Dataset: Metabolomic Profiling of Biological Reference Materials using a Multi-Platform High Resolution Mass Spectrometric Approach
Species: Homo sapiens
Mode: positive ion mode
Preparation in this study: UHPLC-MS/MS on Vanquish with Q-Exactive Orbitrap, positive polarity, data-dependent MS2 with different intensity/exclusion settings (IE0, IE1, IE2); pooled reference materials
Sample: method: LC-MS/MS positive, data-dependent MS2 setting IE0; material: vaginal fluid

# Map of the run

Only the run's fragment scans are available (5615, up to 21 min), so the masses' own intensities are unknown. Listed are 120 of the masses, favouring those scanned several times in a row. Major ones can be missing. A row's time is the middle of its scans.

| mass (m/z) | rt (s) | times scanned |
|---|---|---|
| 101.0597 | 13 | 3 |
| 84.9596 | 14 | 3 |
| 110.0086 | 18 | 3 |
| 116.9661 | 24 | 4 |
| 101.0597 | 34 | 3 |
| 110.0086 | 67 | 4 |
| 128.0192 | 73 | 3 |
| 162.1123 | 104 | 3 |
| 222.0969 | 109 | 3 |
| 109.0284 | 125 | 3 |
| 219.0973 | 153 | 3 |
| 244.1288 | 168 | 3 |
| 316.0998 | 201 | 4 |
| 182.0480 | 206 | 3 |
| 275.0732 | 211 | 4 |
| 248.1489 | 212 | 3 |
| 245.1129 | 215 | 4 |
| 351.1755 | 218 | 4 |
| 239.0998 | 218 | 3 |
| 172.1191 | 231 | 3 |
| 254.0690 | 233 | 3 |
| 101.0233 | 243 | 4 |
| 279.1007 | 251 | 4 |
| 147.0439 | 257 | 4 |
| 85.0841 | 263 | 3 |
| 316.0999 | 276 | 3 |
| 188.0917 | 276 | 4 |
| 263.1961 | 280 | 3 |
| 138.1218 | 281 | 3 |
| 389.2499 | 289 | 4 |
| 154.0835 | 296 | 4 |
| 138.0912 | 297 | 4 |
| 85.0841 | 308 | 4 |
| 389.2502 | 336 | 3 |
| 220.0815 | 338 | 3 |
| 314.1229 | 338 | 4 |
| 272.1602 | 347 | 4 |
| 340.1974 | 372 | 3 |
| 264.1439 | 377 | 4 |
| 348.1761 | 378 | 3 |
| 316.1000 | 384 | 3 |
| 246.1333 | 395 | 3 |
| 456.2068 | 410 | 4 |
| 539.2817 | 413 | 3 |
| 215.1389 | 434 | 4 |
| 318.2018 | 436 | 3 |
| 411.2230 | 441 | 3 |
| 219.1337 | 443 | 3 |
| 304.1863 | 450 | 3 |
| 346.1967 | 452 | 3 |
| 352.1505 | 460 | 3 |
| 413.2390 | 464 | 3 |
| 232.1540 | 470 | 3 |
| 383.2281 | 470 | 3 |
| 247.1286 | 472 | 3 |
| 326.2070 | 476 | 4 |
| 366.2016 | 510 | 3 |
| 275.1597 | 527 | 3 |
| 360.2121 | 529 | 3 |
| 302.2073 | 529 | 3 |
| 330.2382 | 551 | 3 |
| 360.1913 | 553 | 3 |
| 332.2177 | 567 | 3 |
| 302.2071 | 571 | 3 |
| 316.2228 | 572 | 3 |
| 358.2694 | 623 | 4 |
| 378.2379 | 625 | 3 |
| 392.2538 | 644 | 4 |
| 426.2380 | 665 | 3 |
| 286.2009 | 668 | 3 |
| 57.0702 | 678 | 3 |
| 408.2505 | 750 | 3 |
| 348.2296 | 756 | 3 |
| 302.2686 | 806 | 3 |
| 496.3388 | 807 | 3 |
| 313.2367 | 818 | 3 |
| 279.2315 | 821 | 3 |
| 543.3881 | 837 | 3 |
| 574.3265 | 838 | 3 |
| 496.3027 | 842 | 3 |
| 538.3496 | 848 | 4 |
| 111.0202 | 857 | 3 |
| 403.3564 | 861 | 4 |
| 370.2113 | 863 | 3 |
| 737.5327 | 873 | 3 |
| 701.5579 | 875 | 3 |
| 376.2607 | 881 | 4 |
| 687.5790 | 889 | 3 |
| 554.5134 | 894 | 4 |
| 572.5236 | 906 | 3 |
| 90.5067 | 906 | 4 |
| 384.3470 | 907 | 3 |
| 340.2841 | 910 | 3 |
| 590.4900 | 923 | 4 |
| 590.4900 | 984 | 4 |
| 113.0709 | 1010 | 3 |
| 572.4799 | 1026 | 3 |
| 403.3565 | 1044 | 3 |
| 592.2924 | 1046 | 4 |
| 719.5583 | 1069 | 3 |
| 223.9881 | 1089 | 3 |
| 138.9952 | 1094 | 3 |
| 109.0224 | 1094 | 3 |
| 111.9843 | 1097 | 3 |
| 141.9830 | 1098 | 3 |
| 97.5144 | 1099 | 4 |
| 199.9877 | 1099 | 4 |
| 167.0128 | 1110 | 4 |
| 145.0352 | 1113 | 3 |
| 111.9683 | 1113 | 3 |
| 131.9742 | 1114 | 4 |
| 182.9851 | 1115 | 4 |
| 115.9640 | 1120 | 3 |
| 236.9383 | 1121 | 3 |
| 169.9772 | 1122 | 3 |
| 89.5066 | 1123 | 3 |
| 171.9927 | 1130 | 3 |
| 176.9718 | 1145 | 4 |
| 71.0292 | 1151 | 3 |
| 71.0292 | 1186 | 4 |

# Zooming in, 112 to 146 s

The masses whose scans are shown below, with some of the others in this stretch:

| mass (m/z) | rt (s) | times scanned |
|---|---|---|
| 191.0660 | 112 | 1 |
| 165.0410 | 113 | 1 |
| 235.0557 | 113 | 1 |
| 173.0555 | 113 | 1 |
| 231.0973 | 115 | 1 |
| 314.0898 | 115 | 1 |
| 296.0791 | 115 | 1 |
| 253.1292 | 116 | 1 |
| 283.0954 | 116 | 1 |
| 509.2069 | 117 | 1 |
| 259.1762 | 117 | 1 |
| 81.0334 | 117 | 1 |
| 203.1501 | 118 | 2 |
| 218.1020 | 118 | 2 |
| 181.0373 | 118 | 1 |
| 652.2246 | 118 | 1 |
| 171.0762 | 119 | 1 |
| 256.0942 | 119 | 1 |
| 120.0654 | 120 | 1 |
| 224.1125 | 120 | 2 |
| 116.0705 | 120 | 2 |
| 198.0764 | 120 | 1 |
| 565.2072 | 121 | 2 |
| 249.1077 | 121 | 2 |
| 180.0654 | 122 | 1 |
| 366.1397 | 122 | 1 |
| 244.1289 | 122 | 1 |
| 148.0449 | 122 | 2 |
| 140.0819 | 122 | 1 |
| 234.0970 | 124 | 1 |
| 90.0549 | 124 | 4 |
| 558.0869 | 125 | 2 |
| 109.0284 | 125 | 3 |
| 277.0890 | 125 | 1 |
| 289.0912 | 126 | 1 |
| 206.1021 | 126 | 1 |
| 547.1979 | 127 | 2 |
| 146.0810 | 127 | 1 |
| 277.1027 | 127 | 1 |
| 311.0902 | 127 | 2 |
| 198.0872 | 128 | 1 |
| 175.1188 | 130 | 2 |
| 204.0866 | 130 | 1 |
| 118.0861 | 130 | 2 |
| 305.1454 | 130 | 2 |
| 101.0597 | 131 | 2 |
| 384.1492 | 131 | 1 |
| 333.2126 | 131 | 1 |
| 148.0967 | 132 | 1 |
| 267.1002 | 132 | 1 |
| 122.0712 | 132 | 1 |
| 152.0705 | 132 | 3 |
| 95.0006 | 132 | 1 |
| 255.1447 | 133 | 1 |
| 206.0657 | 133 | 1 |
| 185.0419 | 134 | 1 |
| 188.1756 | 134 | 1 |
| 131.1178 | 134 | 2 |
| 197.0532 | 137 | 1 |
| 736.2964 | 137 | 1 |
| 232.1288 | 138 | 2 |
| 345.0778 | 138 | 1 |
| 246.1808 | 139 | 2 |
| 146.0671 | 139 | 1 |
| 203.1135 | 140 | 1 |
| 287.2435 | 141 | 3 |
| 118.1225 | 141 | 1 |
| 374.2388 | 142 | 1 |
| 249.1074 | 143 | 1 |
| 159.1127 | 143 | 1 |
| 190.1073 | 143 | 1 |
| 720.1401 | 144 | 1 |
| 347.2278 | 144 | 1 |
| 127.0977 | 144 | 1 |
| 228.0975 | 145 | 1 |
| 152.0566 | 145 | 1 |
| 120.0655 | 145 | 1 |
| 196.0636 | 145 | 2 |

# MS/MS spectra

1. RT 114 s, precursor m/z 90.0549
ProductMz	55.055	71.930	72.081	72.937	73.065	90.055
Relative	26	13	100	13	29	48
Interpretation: Composition C3H8NO2+; not identified further. Some main peaks are unassigned, so the spectrum may be mixed.

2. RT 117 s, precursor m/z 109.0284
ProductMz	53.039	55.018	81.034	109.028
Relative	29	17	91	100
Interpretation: Composition C6H5O2+; not identified further. Confidence 1.00.
Candidates, with the chance of each:
- 0.27 1,4-benzoquinone, O=C1C=CC(=O)C=C1 as [M+H]+
- 0.10 5-Hydroxymethyl-2-furancarboxaldehyde, O=Cc1ccc(CO)o1 as [M+H-H2O]+
- 0.06 1,2-Benzoquinone, O=C1C=CC=CC1=O as [M+H]+
- 0.57 something else
Peak assignments:
- m/z 109.028 C6H5O2+ (precursor)
- m/z 81.034 C5H5O+
- m/z 55.018 C3H3O+
- m/z 53.039 C4H5+

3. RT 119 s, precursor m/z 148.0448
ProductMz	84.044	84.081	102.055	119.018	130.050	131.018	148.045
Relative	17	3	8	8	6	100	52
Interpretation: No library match. Formula: undetermined. Losses from the precursor: NH3 to 131.018.

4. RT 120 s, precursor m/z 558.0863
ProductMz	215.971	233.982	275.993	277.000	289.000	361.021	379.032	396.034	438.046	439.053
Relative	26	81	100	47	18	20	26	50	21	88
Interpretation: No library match. Formula: undetermined. Losses from the precursor: C6H10O5 to 396.034, C12H20O10 to 233.982.

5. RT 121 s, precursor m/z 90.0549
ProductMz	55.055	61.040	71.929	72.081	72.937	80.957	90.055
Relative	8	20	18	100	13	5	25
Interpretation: Best ion formula, uncertain: C3H8NO2+. Some main peaks are unassigned, so the spectrum may be mixed.

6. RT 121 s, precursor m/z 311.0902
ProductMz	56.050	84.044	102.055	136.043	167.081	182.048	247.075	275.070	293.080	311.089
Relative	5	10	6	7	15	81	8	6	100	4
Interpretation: Ion C10H19N2O7S+, likely [M+H]+ of C10H18N2O7S; structure open. Confidence 0.86. Likely class: Carboxylic acids and derivatives. A better scan would help confirm this.
Peak assignments:
- m/z 311.089 C10H19N2O7S+ (precursor)
- m/z 293.080 C10H17N2O6S+
- m/z 275.070 C10H15N2O5S+
- m/z 247.075 C9H15N2O4S+
- m/z 182.048 C5H12NO4S+
- m/z 167.081 C8H11N2O2+
- m/z 136.043 C4H10NO2S+
- m/z 102.055 C4H8NO2+
- m/z 84.044 C4H6NO+
- m/z 56.050 C3H6N+

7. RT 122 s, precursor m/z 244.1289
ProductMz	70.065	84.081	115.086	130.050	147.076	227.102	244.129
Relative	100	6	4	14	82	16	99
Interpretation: Likely Pro-Gln, NC(=O)CCC(NC(=O)C1CCCN1)C(=O)O or a close isomer (C10H17N3O4, [M+H]+). Confidence 0.87. Likely class: Carboxylic acids and derivatives.
Candidates for C10H17N3O4 [M+H]+, with the chance of each:
- 0.42 Pro-Gln, NC(=O)CCC(NC(=O)C1CCCN1)C(=O)O
- 0.58 something else
Peak assignments:
- m/z 244.129 C10H18N3O4+ (precursor)
- m/z 227.102 C10H15N2O4+
- m/z 147.076 C5H11N2O3+
- m/z 130.050 C5H8NO3+
- m/z 84.081 C5H10N+
- m/z 70.065 C4H8N+

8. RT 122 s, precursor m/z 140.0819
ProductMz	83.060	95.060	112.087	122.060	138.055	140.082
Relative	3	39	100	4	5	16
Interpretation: Ion C6H10N3O+, likely [M+H]+ of C6H9N3O; structure open. Confidence 0.99.
Candidates for C6H9N3O [M+H]+, with the chance of each:
- 0.46 N-[2-(1H-imidazol-5-yl)ethyl]formamide, O=CNCCc1cnc[nH]1
- 0.54 something else
Peak assignments:
- m/z 140.082 C6H10N3O+ (precursor)
- m/z 112.087 C5H10N3+
- m/z 95.060 C5H7N2+

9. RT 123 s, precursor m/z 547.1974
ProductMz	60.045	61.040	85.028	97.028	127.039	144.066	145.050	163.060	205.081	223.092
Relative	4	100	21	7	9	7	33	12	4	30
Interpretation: Composition C19H35N2O16+; not identified further. Confidence 0.98. Likely class: Organooxygen compounds.
Peak assignments:
- m/z 223.092 C7H15N2O6+
- m/z 163.060 C6H11O5+
- m/z 145.050 C6H9O4+
- m/z 144.066 C6H10NO3+
- m/z 127.039 C6H7O3+
- m/z 97.028 C5H5O2+
- m/z 85.028 C4H5O2+
- m/z 60.045 C2H6NO+

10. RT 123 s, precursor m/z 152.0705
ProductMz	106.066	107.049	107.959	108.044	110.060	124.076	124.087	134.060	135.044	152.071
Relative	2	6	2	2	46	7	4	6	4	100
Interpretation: Composition C8H10NO2+; not identified further. Confidence 1.00.
Peak assignments:
- m/z 152.071 C8H10NO2+ (precursor)
- m/z 135.044 C8H7O2+
- m/z 134.060 C8H8NO+
- m/z 124.076 C7H10NO+
- m/z 110.060 C6H8NO+
- m/z 108.044 C6H6NO+
- m/z 107.049 C7H7O+
- m/z 106.066 C7H8N+

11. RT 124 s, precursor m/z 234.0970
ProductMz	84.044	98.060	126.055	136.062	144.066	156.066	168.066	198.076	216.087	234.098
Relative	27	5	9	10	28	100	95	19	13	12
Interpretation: Composition C9H16NO6+; not identified further. Confidence 0.99. Likely class: Organooxygen compounds.
Candidates, with the chance of each:
- 0.11 CC(=O)NC1C2OCC(CO)(O2)C(O)C1O as [M+H]+
- 0.09 O=C(CCO)NC1C(O)OC(CO)C(O)C1O as [M+H-H2O]+
- 0.06 CC(O)C(=O)NC1C(O)OC(CO)C(O)C1O as [M+H-H2O]+ (in silico)
- 0.03 CC(O)C(=O)NC(C=O)C(O)C(O)C(O)CO as [M+H-H2O]+ (in silico)
- 0.71 something else
Peak assignments:
- m/z 234.098 C9H16NO6+ (precursor)
- m/z 216.087 C9H14NO5+
- m/z 198.076 C9H12NO4+
- m/z 168.066 C8H10NO3+
- m/z 156.066 C7H10NO3+
- m/z 144.066 C6H10NO3+
- m/z 126.055 C6H8NO2+
- m/z 98.060 C5H8NO+
- m/z 84.044 C4H6NO+

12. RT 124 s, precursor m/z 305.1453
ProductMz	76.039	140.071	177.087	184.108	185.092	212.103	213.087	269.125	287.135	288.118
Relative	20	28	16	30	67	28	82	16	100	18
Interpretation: Ion C11H21N4O6+, likely [M+H]+ of C11H20N4O6; structure open. Confidence 1.00. Likely class: Carboxylic acids and derivatives.
Candidates for C11H20N4O6 [M+H]+, with the chance of each:
- 0.44 Gln-Thr-Gly, CC(O)C(NC(=O)C(N)CCC(N)=O)C(=O)NCC(=O)O
- 0.56 something else
Peak assignments:
- m/z 287.135 C11H19N4O5+
- m/z 269.125 C11H17N4O4+
- m/z 213.087 C9H13N2O4+
- m/z 212.103 C9H14N3O3+
- m/z 185.092 C8H13N2O3+
- m/z 184.108 C8H14N3O2+
- m/z 177.087 C6H13N2O4+
- m/z 140.071 C7H10NO2+
- m/z 76.039 C2H6NO2+

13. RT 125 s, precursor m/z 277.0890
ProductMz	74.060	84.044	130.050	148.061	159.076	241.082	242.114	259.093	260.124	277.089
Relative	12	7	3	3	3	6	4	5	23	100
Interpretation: Composition C9H18NaO8+; not identified further. This ion alone may not settle the call.

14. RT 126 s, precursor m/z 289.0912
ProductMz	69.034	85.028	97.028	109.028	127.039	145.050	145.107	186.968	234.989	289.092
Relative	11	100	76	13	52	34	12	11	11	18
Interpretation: Composition C12H17O8+; not identified further. Confidence 1.00.
Peak assignments:
- m/z 289.092 C12H17O8+ (precursor)
- m/z 145.050 C6H9O4+
- m/z 127.039 C6H7O3+
- m/z 109.028 C6H5O2+
- m/z 97.028 C5H5O2+
- m/z 85.028 C4H5O2+
- m/z 69.034 C4H5O+

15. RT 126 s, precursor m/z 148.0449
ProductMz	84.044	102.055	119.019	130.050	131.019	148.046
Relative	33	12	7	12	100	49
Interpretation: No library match. Formula: undetermined. Losses from the precursor: NH3 to 131.019.

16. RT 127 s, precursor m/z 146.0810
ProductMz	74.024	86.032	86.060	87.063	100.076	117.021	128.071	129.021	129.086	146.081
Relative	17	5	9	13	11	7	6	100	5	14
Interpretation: Ion C6H12NO3+, likely [M+H]+ of C6H11NO3; structure open. Some main peaks are unassigned, so the spectrum may be mixed.

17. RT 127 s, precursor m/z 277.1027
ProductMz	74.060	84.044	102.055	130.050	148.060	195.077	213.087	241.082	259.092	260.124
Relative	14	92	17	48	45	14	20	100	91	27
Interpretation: Ion C10H17N2O7+, likely [M+H]+ of C10H16N2O7; structure open. Confidence 0.91. Likely class: Carboxylic acids and derivatives.
Candidates for C10H16N2O7 [M+H]+, with the chance of each:
- 0.19 Glu-glu, NC(CCC(=O)O)C(=O)NC(CCC(=O)O)C(=O)O
- 0.04 .gamma.-Glutamyl-L-glutamic Acid, NC(CCC(=O)NC(CCC(=O)O)C(=O)O)C(=O)O
- 0.77 something else
Peak assignments:
- m/z 259.092 C10H15N2O6+
- m/z 241.082 C10H13N2O5+
- m/z 213.087 C9H13N2O4+
- m/z 195.077 C9H11N2O3+
- m/z 148.060 C5H10NO4+
- m/z 130.050 C5H8NO3+
- m/z 102.055 C4H8NO2+
- m/z 84.044 C4H6NO+
- m/z 74.060 C3H8NO+

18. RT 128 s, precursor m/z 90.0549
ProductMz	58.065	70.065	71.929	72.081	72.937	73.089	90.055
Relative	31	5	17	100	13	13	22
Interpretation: Composition C3H8NO2+; not identified further. Some main peaks are unassigned, so the spectrum may be mixed.

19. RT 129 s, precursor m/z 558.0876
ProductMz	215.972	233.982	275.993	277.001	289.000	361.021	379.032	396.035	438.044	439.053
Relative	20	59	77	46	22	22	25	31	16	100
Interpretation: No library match. Formula: undetermined. Losses from the precursor: C6H10O5 to 396.035, C12H20O10 to 233.982.

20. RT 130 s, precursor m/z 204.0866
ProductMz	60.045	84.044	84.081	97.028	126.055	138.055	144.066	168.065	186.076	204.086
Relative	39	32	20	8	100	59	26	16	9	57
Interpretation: Likely N-acetylglucosamine, CC(=O)NC1C(O)OC(CO)C(O)C1O or a close isomer (C8H15NO6, [M+H-H2O]+). Confidence 0.76. Likely class: Organooxygen compounds.
Candidates for C8H15NO6 [M+H-H2O]+, with the chance of each:
- 0.22 N-acetylglucosamine, CC(=O)NC1C(O)OC(CO)C(O)C1O
- 0.05 N-Acetyl-D-Mannosamine, CC(=O)NC(C=O)C(O)C(O)C(O)CO
- 0.73 something else
Peak assignments:
- m/z 204.086 C8H14NO5+ (precursor)
- m/z 186.076 C8H12NO4+
- m/z 168.065 C8H10NO3+
- m/z 144.066 C6H10NO3+
- m/z 138.055 C7H8NO2+
- m/z 126.055 C6H8NO2+
- m/z 97.028 C5H5O2+
- m/z 84.081 C5H10N+
- m/z 84.044 C4H6NO+
- m/z 60.045 C2H6NO+

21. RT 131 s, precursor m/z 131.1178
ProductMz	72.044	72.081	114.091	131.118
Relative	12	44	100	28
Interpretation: [M+H]+ of C6H14N2O: N-acetylputrescine, CC(=O)NCCCCN. Confidence 1.00. Likely class: Carboximidic acids and derivatives.
Candidates for C6H14N2O [M+H]+, with the chance of each:
- 1.00 N-acetylputrescine, CC(=O)NCCCCN
- 0.00 something else
Peak assignments:
- m/z 131.118 C6H15N2O+ (precursor)
- m/z 114.091 C6H12NO+
- m/z 72.081 C4H10N+
- m/z 72.044 C3H6NO+

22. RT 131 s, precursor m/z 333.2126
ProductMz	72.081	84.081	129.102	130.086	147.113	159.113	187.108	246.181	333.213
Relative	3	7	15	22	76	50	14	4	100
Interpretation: Ion C14H29N4O5+, likely [M+H]+ of C14H28N4O5; structure open. Confidence 1.00. Likely class: Polypeptides.
Candidates for C14H28N4O5 [M+H]+, with the chance of each:
- 0.45 serylvalyllysine, CC(C)C(NC(=O)C(N)CO)C(=O)NC(CCCCN)C(=O)O
- 0.55 something else
Peak assignments:
- m/z 333.213 C14H29N4O5+ (precursor)
- m/z 246.181 C11H24N3O3+
- m/z 187.108 C8H15N2O3+
- m/z 159.113 C7H15N2O2+
- m/z 147.113 C6H15N2O2+
- m/z 130.086 C6H12NO2+
- m/z 129.102 C6H13N2O+
- m/z 84.081 C5H10N+
- m/z 72.081 C4H10N+

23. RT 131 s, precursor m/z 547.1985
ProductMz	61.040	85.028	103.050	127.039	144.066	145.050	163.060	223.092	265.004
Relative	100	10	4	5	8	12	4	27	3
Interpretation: Composition C19H35N2O16+; not identified further. Confidence 0.98. Likely class: Organooxygen compounds.
Peak assignments:
- m/z 223.092 C7H15N2O6+
- m/z 145.050 C6H9O4+
- m/z 144.066 C6H10NO3+
- m/z 127.039 C6H7O3+
- m/z 103.050 C3H7N2O2+
- m/z 85.028 C4H5O2+

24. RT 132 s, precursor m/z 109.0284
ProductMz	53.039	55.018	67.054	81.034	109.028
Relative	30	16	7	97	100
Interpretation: Composition C6H5O2+; not identified further. Confidence 1.00.
Peak assignments:
- m/z 109.028 C6H5O2+ (precursor)
- m/z 81.034 C5H5O+
- m/z 55.018 C3H3O+
- m/z 53.039 C4H5+

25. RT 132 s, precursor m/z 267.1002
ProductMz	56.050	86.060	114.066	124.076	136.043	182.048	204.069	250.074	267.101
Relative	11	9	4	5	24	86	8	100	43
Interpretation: Best ion formula, uncertain: C9H19N2O5S+. Confidence 0.75.
Peak assignments:
- m/z 267.101 C9H19N2O5S+ (precursor)
- m/z 250.074 C9H16NO5S+
- m/z 204.069 C8H14NO3S+
- m/z 182.048 C5H12NO4S+
- m/z 136.043 C4H10NO2S+
- m/z 124.076 C7H10NO+
- m/z 86.060 C4H8NO+
- m/z 56.050 C3H6N+

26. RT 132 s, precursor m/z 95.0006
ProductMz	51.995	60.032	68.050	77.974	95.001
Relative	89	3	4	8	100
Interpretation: [M+H]+ of CH3ClN2O; best candidate, uncertain: chlorourea, NC(=O)NCl. Confidence 0.62. Likely class: Carboxylic acids and derivatives.
Candidates for CH3ClN2O [M+H]+, with the chance of each:
- 0.62 chlorourea, NC(=O)NCl
- 0.38 something else
Peak assignments:
- m/z 95.001 CH4ClN2O+ (precursor)
- m/z 77.974 CHClNO+

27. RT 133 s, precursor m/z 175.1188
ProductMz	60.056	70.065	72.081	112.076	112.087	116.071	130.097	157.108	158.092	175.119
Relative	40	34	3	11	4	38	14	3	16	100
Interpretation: Arginine, C6H14N4O2, [M+H]+, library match (level 2). SMILES N=C(N)NCCCC(N)C(=O)O A positional isomer or stereoisomer could give the same spectrum. Belongs to Carboxylic acids and derivatives.
Peak assignments:
- m/z 175.119 C6H15N4O2+ (precursor)
- m/z 158.092 C6H12N3O2+
- m/z 157.108 C6H13N4O+
- m/z 130.097 C5H12N3O+
- m/z 116.071 C5H10NO2+
- m/z 112.087 C5H10N3+
- m/z 72.081 C4H10N+
- m/z 70.065 C4H8N+

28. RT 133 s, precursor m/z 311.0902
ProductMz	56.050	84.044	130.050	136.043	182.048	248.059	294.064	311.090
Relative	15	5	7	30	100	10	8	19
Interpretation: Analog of gamma-Glutamylmethionine (CSCCC(N=C(O)CCC(N)C(=O)O)C(=O)O); mass difference +31.9898, +O2. Formula C10H18N2O7S, [M+H]+. Likely change: two more oxygens. The scaffold is a hypothesis.
Peak assignments:
- m/z 311.090 C10H19N2O7S+ (precursor)
- m/z 294.064 C10H16NO7S+
- m/z 248.059 C9H14NO5S+
- m/z 182.048 C5H12NO4S+
- m/z 136.043 C4H10NO2S+
- m/z 130.050 C5H8NO3+
- m/z 84.044 C4H6NO+
- m/z 56.050 C3H6N+

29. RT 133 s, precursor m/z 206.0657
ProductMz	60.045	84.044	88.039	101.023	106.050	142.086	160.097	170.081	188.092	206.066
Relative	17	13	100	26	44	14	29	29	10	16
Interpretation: Likely O-succinyl-serine, NC(COC(=O)CCC(=O)O)C(=O)O (C7H11NO6, [M+H]+). Confidence 0.71. Likely class: Carboxylic acids and derivatives.
Candidates for C7H11NO6 [M+H]+, with the chance of each:
- 0.71 O-succinyl-serine, NC(COC(=O)CCC(=O)O)C(=O)O
- 0.29 something else
Peak assignments:
- m/z 206.066 C7H12NO6+ (precursor)
- m/z 106.050 C3H8NO3+
- m/z 101.023 C4H5O3+
- m/z 88.039 C3H6NO2+
- m/z 84.044 C4H6NO+
- m/z 60.045 C2H6NO+

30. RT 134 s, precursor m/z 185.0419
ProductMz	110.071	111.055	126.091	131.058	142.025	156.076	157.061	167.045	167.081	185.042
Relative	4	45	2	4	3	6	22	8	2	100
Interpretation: Best ion formula, uncertain: C6H10NaO5+. A better scan would help confirm this.

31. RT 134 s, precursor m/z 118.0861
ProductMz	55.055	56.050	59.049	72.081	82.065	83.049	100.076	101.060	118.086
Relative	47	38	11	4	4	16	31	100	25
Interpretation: Formula C5H11NO2, ion [M+H]+. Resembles 5-aminopentanoate (C(=O)(O)CCCCN) but not peak for peak; possibly an isomer. Could also be 3-Amino-2,2-dimethylpropanoic acid (CC(C)(CN)C(=O)O). Class: Carboxylic acids and derivatives.
Peak assignments:
- m/z 118.086 C5H12NO2+ (precursor)
- m/z 101.060 C5H9O2+
- m/z 100.076 C5H10NO+
- m/z 83.049 C5H7O+
- m/z 82.065 C5H8N+
- m/z 72.081 C4H10N+
- m/z 59.049 C3H7O+
- m/z 56.050 C3H6N+
- m/z 55.055 C4H7+

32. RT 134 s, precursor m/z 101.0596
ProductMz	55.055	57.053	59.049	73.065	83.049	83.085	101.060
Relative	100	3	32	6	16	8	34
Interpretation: Composition C5H9O2+; not identified further. Confidence 1.00. Likely class: Lactones.
Peak assignments:
- m/z 101.060 C5H9O2+ (precursor)
- m/z 83.049 C5H7O+
- m/z 73.065 C4H9O+
- m/z 59.049 C3H7O+
- m/z 55.055 C4H7+

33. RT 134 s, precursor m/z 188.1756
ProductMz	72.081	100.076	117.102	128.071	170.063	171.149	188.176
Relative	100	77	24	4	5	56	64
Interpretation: Likely N8-Acetylspermidine, CC(=O)NCCCCNCCCN or a close isomer (C9H21N3O, [M+H]+). Confidence 0.71.
Peak assignments:
- m/z 188.176 C9H22N3O+ (precursor)
- m/z 171.149 C9H19N2O+
- m/z 117.102 C5H13N2O+
- m/z 100.076 C5H10NO+
- m/z 72.081 C4H10N+

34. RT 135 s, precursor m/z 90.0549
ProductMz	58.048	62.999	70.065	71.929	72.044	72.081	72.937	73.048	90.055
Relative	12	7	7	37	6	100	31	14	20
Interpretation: Best ion formula, uncertain: C3H8NO2+. Some main peaks are unassigned, so the spectrum may be mixed.

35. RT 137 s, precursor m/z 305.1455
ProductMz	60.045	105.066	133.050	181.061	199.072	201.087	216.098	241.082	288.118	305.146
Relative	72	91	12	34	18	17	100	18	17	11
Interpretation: [M+H]+ of C11H20N4O6; a weak lead is Ser-Gln-Ala, CC(NC(=O)C(CCC(N)=O)NC(=O)C(N)CO)C(=O)O or something close to it. Confidence 0.67.
Peak assignments:
- m/z 305.146 C11H21N4O6+ (precursor)
- m/z 288.118 C11H18N3O6+
- m/z 241.082 C10H13N2O5+
- m/z 216.098 C8H14N3O4+
- m/z 201.087 C8H13N2O4+
- m/z 199.072 C8H11N2O4+
- m/z 181.061 C8H9N2O3+
- m/z 133.050 C5H9O4+
- m/z 105.066 C3H9N2O2+
- m/z 60.045 C2H6NO+

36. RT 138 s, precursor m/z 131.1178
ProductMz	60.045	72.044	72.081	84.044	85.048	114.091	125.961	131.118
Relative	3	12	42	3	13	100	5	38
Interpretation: [M+H]+ of C6H14N2O; best candidate, uncertain: N-acetylputrescine, CC(=O)NCCCCN. Confidence 0.59. Likely class: Carboximidic acids and derivatives.
Candidates for C6H14N2O [M+H]+, with the chance of each:
- 0.59 N-acetylputrescine, CC(=O)NCCCCN
- 0.41 something else
Peak assignments:
- m/z 131.118 C6H15N2O+ (precursor)
- m/z 114.091 C6H12NO+
- m/z 72.081 C4H10N+
- m/z 72.044 C3H6NO+

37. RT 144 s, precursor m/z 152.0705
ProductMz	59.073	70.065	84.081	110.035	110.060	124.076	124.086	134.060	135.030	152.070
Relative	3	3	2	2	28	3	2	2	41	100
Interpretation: Composition C8H10NO2+; not identified further.

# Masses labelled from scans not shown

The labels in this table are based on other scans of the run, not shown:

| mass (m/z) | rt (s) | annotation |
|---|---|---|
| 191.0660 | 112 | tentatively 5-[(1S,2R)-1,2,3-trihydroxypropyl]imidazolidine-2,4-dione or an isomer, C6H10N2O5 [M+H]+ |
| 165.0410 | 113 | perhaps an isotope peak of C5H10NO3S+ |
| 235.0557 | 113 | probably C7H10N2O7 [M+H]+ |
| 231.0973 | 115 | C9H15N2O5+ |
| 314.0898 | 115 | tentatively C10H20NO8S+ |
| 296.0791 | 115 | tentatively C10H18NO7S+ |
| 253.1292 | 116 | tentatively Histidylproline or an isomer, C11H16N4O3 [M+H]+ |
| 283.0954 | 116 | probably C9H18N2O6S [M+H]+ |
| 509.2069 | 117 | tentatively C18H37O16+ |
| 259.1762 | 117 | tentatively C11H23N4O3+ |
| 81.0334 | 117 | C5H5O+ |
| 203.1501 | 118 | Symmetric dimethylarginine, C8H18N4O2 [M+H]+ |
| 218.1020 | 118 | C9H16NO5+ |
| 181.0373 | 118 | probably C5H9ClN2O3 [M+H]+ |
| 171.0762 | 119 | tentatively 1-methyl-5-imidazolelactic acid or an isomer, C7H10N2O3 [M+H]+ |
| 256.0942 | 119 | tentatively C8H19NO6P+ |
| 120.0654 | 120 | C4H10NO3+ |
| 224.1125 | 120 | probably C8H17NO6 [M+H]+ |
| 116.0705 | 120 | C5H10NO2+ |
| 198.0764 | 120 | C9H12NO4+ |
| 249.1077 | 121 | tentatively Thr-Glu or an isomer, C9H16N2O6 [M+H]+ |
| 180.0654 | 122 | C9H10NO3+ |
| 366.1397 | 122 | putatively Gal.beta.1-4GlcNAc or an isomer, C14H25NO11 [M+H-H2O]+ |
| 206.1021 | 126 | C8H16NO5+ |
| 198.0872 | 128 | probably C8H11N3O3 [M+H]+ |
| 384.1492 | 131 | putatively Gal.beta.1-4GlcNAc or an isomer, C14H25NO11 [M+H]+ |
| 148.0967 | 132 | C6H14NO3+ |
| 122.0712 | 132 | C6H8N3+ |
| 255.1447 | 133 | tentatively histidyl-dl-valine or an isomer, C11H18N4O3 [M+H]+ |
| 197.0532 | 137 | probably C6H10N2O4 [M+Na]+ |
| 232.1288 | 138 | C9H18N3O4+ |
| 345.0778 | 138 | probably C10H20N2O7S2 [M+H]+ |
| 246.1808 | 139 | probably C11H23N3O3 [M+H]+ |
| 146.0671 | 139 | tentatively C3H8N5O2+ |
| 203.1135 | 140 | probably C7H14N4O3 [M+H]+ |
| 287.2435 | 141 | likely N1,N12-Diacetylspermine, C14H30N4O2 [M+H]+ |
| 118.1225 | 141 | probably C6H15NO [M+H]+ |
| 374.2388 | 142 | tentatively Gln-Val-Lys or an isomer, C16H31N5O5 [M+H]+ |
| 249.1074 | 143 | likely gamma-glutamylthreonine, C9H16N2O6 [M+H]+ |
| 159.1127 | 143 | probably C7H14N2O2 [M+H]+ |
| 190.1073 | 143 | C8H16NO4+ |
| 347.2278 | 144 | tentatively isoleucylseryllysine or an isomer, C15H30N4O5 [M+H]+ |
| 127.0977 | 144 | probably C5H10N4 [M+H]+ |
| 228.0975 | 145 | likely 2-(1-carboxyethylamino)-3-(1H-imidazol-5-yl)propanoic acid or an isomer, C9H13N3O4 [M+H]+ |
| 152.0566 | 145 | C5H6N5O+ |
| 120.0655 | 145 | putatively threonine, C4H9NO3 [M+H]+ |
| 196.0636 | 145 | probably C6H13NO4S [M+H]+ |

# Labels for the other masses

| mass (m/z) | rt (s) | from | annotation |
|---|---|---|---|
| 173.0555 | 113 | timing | probably [M+H-H2O]+ of the molecule that gives 191.0660 (C6H10N2O5) |
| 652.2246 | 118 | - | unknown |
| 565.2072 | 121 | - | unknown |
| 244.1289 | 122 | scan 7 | likely Pro-Gln or an isomer, C10H17N3O4 [M+H]+ |
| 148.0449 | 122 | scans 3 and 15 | unknown |
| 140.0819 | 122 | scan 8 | probably C6H9N3O [M+H]+ |
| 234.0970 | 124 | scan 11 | C9H16NO6+ |
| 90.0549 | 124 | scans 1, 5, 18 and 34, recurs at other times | probably C3H8NO2+ (the spectrum may be mixed) (perhaps background, or a peak's tail) |
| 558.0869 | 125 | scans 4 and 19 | unknown |
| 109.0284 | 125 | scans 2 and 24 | C6H5O2+ |
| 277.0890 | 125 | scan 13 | probably C9H18NaO8+ |
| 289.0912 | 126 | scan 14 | C12H17O8+ |
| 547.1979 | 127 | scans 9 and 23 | C19H35N2O16+ |
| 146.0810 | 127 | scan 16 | probably C6H11NO3 [M+H]+ (the spectrum may be mixed) |
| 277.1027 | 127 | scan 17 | probably C10H16N2O7 [M+H]+ |
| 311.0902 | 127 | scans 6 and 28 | probably C10H18N2O7S [M+H]+ |
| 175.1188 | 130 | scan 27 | putatively Arginine, C6H14N4O2 [M+H]+ |
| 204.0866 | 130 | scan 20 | likely N-acetylglucosamine or an isomer, C8H15NO6 [M+H-H2O]+ |
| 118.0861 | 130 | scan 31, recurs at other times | tentatively 5-aminopentanoate or an isomer, C5H11NO2 [M+H]+ (perhaps background, or a peak's tail) |
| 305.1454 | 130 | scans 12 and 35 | tentatively Ser-Gln-Ala or an isomer, C11H20N4O6 [M+H]+ |
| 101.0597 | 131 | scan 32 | C5H9O2+ |
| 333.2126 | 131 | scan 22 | probably C14H28N4O5 [M+H]+ |
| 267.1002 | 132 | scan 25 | tentatively C9H19N2O5S+ |
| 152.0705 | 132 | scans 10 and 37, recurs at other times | C8H10NO2+ (perhaps background, or a peak's tail) |
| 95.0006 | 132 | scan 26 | tentatively chlorourea, CH3ClN2O [M+H]+ |
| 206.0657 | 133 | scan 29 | likely O-succinyl-serine, C7H11NO6 [M+H]+ |
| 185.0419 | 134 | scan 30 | tentatively C6H10NaO5+ |
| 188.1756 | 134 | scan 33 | likely N8-Acetylspermidine or an isomer, C9H21N3O [M+H]+ |
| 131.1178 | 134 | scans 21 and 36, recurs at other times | N-acetylputrescine, C6H14N2O [M+H]+ (perhaps background, or a peak's tail) |
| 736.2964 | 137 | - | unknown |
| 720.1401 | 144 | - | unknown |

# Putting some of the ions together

- At 112 s, 2 masses probably come from one molecule, tentatively 5-[(1S,2R)-1,2,3-trihydroxypropyl]imidazolidine-2,4-dione or an isomer (C6H10N2O5): 191.0660 [M+H]+ and 173.0555 [M+H-H2O]+.